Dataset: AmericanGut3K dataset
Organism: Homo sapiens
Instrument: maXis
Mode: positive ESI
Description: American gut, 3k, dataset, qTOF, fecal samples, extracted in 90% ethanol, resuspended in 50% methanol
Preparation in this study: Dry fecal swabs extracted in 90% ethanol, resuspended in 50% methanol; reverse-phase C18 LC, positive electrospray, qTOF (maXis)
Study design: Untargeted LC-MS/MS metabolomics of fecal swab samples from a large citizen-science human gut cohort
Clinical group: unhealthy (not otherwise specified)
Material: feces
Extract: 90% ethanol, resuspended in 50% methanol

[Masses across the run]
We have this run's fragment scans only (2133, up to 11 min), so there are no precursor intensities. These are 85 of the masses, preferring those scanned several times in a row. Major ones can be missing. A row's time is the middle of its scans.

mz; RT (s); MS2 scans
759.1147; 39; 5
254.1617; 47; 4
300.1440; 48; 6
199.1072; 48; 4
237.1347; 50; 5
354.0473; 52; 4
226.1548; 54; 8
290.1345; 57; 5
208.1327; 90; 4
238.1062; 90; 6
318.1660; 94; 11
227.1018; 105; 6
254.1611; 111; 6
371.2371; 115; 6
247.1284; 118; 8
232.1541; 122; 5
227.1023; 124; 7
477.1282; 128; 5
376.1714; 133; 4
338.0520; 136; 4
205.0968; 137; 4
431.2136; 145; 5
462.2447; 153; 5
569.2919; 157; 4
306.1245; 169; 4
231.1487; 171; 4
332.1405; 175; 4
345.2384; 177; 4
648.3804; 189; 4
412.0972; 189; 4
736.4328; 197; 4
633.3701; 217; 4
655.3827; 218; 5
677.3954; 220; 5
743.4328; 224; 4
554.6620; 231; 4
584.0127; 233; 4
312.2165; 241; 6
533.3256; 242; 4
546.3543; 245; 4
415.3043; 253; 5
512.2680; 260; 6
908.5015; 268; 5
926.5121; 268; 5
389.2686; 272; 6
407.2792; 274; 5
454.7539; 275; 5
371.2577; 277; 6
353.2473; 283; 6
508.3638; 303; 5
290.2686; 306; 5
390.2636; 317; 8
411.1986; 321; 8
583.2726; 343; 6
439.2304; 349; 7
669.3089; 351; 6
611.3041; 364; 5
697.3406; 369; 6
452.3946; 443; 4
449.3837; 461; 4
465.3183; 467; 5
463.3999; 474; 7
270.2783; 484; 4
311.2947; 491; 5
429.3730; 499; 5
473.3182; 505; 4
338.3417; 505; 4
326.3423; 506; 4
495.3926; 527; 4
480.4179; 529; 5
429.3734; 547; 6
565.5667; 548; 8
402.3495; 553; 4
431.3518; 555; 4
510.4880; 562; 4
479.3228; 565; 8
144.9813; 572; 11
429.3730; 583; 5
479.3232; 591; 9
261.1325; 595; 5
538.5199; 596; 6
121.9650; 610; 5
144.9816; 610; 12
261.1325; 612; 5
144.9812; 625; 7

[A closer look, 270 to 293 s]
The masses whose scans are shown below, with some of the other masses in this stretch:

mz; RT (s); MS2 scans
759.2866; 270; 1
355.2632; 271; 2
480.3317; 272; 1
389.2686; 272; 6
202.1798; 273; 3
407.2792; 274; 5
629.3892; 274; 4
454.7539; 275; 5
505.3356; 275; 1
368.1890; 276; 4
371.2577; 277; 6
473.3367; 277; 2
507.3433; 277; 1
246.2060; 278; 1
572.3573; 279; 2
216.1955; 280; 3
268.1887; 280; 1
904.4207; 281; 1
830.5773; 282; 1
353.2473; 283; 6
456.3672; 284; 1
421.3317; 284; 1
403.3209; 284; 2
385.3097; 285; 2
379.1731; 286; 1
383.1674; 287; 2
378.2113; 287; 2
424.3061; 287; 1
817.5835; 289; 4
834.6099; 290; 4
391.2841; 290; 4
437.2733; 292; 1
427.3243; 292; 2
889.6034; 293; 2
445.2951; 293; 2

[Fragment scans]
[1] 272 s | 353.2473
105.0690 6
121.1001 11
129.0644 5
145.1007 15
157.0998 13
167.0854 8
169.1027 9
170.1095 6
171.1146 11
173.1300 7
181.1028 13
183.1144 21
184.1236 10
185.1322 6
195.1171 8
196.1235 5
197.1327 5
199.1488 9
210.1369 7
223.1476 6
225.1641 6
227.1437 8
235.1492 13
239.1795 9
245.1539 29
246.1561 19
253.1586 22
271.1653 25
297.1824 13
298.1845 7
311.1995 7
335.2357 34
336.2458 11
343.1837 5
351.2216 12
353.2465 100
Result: Ion formula C24H33O2+; adduct and structure open. Estimated probability 0.92. Class: Steroids and steroid derivatives.

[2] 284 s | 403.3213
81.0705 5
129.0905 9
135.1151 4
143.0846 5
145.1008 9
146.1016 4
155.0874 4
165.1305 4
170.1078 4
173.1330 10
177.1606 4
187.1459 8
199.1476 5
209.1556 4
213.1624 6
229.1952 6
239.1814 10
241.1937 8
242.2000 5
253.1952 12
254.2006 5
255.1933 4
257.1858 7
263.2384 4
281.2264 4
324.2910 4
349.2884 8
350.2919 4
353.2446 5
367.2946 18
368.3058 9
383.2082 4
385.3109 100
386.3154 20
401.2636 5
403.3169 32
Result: Ion formula C26H43O3+; adduct and structure open. Estimated probability 1.00. Class: Steroids and steroid derivatives.

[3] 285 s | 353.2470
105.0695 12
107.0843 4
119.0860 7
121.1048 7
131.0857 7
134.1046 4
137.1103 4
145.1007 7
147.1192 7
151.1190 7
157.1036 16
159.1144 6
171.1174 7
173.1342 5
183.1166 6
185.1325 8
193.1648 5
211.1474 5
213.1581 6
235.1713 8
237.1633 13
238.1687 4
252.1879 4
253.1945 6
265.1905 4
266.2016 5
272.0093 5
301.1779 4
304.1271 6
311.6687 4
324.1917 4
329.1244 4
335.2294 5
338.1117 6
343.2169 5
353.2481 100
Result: Best ion formula, uncertain: C24H33O2+. Possibly formed in the source.

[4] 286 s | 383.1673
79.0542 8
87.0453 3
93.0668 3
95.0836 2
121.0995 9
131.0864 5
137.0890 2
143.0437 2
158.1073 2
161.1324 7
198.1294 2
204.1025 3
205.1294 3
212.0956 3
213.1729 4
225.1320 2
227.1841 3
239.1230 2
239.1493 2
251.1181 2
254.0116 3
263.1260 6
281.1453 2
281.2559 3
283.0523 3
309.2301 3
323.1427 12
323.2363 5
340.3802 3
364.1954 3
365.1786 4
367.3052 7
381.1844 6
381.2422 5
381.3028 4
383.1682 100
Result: Best ion formula, uncertain: C17H28NaO8+.

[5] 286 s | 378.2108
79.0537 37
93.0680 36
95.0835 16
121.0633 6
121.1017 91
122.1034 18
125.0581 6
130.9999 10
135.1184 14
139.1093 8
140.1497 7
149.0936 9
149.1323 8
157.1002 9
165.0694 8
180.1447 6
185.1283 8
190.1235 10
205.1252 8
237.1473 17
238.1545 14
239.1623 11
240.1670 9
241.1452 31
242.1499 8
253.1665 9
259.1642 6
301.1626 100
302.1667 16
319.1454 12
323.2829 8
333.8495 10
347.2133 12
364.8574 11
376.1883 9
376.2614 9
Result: Ion formula C17H32NO8+; adduct and structure open. This scan alone may not settle the call. Estimated probability 0.96.

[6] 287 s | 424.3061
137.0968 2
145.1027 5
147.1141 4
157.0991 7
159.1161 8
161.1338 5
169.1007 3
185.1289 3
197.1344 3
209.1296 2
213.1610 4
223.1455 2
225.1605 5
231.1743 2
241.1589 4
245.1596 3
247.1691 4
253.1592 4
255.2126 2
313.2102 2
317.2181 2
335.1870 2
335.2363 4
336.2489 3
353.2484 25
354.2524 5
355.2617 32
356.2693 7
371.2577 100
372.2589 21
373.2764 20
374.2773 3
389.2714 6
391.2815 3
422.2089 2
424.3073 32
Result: Likely 3-Dehydrocholic acid, CC(CCC(=O)O)C1CCC2C3C(O)CC4CC(=O)CCC4(C)C3CC(O)C12C or a close isomer (C24H38O5, [M+NH4]+). Estimated probability 0.80.
Ranked candidates for C24H38O5 [M+NH4]+: 0.36 3-Dehydrocholic acid, CC(CCC(=O)O)C1CCC2C3C(O)CC4CC(=O)CCC4(C)C3CC(O)C12C | 0.64 none of these

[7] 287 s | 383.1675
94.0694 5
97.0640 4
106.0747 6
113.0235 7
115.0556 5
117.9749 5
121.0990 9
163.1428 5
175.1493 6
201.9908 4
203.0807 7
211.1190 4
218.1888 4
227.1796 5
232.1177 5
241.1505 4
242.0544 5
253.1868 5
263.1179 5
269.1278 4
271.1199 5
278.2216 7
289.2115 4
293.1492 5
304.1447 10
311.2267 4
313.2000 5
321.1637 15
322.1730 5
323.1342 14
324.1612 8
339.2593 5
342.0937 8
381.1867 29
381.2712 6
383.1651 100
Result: Best ion formula, uncertain: C17H28NaO8+. This scan alone may not settle the call.

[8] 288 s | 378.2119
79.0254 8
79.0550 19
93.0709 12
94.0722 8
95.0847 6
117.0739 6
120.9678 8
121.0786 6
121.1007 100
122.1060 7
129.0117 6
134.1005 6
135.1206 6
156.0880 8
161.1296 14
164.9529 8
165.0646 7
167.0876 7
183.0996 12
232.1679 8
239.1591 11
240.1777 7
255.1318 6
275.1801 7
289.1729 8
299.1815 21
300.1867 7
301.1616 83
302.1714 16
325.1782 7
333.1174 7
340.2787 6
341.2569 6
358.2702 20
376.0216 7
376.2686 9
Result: Best ion formula, uncertain: C17H32NO8+.

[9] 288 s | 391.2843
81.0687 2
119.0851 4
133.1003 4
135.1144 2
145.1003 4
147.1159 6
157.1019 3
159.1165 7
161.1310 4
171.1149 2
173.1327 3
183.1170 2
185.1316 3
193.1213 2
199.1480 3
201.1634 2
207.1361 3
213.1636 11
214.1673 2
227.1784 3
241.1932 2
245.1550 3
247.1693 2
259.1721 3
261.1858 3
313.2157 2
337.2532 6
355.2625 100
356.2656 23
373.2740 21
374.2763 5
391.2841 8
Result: cholic acid, C24H40O5, [M+H-H2O]+, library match (level 2). SMILES CC12C(O)CC3C(C(O)CC4CC(O)CCC43C)C1CCC2C(C)CCC(=O)O Ambiguous: CC(CCC(=O)O)C1CCC2(O)C3C(O)CC4CC(O)CCC4(C)C3CCC12C fits too.

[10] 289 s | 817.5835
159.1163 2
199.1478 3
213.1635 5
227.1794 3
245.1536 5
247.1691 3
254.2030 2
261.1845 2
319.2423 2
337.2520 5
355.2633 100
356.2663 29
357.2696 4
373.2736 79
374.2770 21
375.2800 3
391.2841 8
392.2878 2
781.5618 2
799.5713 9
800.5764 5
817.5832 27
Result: Appears at about the same time as scan 9, and the two masses fit one molecule, C24H40O5, as [M+H-H2O]+ there and [2M+H]+ here. That would make the ion C48H81O10+.

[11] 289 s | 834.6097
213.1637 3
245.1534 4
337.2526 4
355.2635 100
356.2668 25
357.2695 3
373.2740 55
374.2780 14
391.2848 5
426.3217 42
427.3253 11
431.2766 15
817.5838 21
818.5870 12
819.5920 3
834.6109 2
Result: Appears at about the same time as scan 9, and together they fit one molecule, C24H40O5, as [M+H-H2O]+ there and [2M+NH4]+ here. The ion is then C48H84NO10+.

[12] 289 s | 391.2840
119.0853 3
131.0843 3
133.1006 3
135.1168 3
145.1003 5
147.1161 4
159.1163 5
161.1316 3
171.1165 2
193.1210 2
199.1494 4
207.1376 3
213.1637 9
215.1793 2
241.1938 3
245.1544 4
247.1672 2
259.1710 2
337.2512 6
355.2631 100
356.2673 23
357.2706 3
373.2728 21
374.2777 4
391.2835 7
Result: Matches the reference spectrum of cholic acid. Formula C24H40O5, ion [M+H-H2O]+, structure CC(CCC(=O)O)C1CCC2C3C(O)CC4CC(O)CCC4(C)C3CC(O)C12C. The spectrum does not separate it from CC(CCC(=O)O)C1CCC2(O)C3C(O)CC4CC(O)CCC4(C)C3CCC12C.

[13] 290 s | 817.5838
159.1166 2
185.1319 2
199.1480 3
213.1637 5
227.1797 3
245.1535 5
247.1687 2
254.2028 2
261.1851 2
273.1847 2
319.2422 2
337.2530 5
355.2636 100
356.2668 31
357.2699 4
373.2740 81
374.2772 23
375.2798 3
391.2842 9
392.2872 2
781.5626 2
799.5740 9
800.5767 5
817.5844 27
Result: Comes out with scan 9, and together they fit one molecule, C24H40O5, as [M+H-H2O]+ there and [2M+H]+ here. That would make the ion C48H81O10+.

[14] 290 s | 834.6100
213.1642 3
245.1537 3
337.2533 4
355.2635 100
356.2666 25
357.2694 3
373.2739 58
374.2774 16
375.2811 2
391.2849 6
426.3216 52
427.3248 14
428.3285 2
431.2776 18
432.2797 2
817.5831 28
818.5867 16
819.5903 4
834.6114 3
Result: Appears at about the same time as scan 9, and the two masses fit one molecule, C24H40O5, as [M+H-H2O]+ there and [2M+NH4]+ here. That would make the ion C48H84NO10+.

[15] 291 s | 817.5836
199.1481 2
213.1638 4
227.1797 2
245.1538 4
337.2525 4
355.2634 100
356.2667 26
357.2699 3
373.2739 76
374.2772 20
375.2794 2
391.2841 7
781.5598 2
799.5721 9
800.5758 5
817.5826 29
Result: Comes out with scan 9, and together they fit one molecule, C24H40O5, as [M+H-H2O]+ there and [2M+H]+ here. The ion is then C48H81O10+.

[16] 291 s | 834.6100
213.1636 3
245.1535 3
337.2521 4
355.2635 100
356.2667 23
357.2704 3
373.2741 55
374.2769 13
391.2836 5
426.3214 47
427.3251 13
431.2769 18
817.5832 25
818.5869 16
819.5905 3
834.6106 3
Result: Comes out with scan 9, and the two masses fit one molecule, C24H40O5, as [M+H-H2O]+ there and [2M+NH4]+ here. That would make the ion C48H84NO10+.

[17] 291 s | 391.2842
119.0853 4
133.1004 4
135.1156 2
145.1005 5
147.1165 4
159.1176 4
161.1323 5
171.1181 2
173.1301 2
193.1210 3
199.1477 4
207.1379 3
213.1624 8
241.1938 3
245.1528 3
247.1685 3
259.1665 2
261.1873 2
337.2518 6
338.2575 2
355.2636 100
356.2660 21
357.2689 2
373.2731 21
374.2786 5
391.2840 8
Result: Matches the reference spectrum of cholic acid. Formula C24H40O5, ion [M+H-H2O]+, structure CC(CCC(=O)O)C1CCC2C3C(O)CC4CC(O)CCC4(C)C3CC(O)C12C. Ambiguous: 1beta,3alpha,7alpha-Trihydroxy-5beta-cholan-24-oic Acid (CC(CCC(=O)O)C1CCC2C3C(O)CC4CC(O)CC(O)C4(C)C3CCC12C) fits too.

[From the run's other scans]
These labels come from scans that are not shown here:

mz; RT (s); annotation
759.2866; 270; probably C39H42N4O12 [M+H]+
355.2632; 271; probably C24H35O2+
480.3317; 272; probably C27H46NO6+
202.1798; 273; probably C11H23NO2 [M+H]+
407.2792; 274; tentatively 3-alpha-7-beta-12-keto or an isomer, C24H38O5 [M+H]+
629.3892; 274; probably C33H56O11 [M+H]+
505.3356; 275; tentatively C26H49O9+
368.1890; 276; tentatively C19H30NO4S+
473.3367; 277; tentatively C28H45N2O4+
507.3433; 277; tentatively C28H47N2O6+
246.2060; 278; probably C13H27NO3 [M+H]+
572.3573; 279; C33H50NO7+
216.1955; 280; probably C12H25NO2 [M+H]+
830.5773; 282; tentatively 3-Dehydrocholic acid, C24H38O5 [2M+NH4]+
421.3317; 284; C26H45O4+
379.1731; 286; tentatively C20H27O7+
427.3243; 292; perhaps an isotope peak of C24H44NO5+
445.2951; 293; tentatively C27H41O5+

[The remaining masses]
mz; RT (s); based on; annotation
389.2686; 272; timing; probably [M+H-H2O]+ of the molecule that gives 407.2792 (tentatively 3-alpha-7-beta-12-keto or an isomer)
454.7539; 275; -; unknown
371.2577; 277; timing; probably [M+H-2H2O]+ of the molecule that gives 407.2792 (tentatively 3-alpha-7-beta-12-keto or an isomer)
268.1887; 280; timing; probably [M+Na]+ of the molecule that gives 246.2060 (C13H27NO3)
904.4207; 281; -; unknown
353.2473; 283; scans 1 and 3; C24H33O2+
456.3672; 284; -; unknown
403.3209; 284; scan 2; C26H43O3+
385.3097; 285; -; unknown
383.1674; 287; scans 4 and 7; tentatively C17H28NaO8+
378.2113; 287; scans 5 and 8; probably C17H32NO8+
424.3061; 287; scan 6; likely 3-Dehydrocholic acid or an isomer, C24H38O5 [M+NH4]+
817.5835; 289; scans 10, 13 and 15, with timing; probably [2M+H]+ of the molecule that gives 391.2841 (putatively cholic acid or an isomer)
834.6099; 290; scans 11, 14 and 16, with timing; probably [2M+NH4]+ of the molecule that gives 391.2841 (putatively cholic acid or an isomer)
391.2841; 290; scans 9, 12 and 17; putatively cholic acid or an isomer, C24H40O5 [M+H-H2O]+
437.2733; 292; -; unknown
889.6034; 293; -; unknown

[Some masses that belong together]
- At 274 s, 3 masses probably come from one molecule, tentatively 3-alpha-7-beta-12-keto or an isomer (C24H38O5): 407.2792 [M+H]+, 389.2686 [M+H-H2O]+ and 371.2577 [M+H-2H2O]+.
- At 278 s, 2 masses probably come from one molecule, C13H27NO3: 246.2060 [M+H]+ and 268.1887 [M+Na]+.
- At 290 s, 3 masses probably come from one molecule, putatively cholic acid or an isomer (C24H40O5): 391.2841 [M+H-H2O]+, 817.5835 [2M+H]+ and 834.6099 [2M+NH4]+.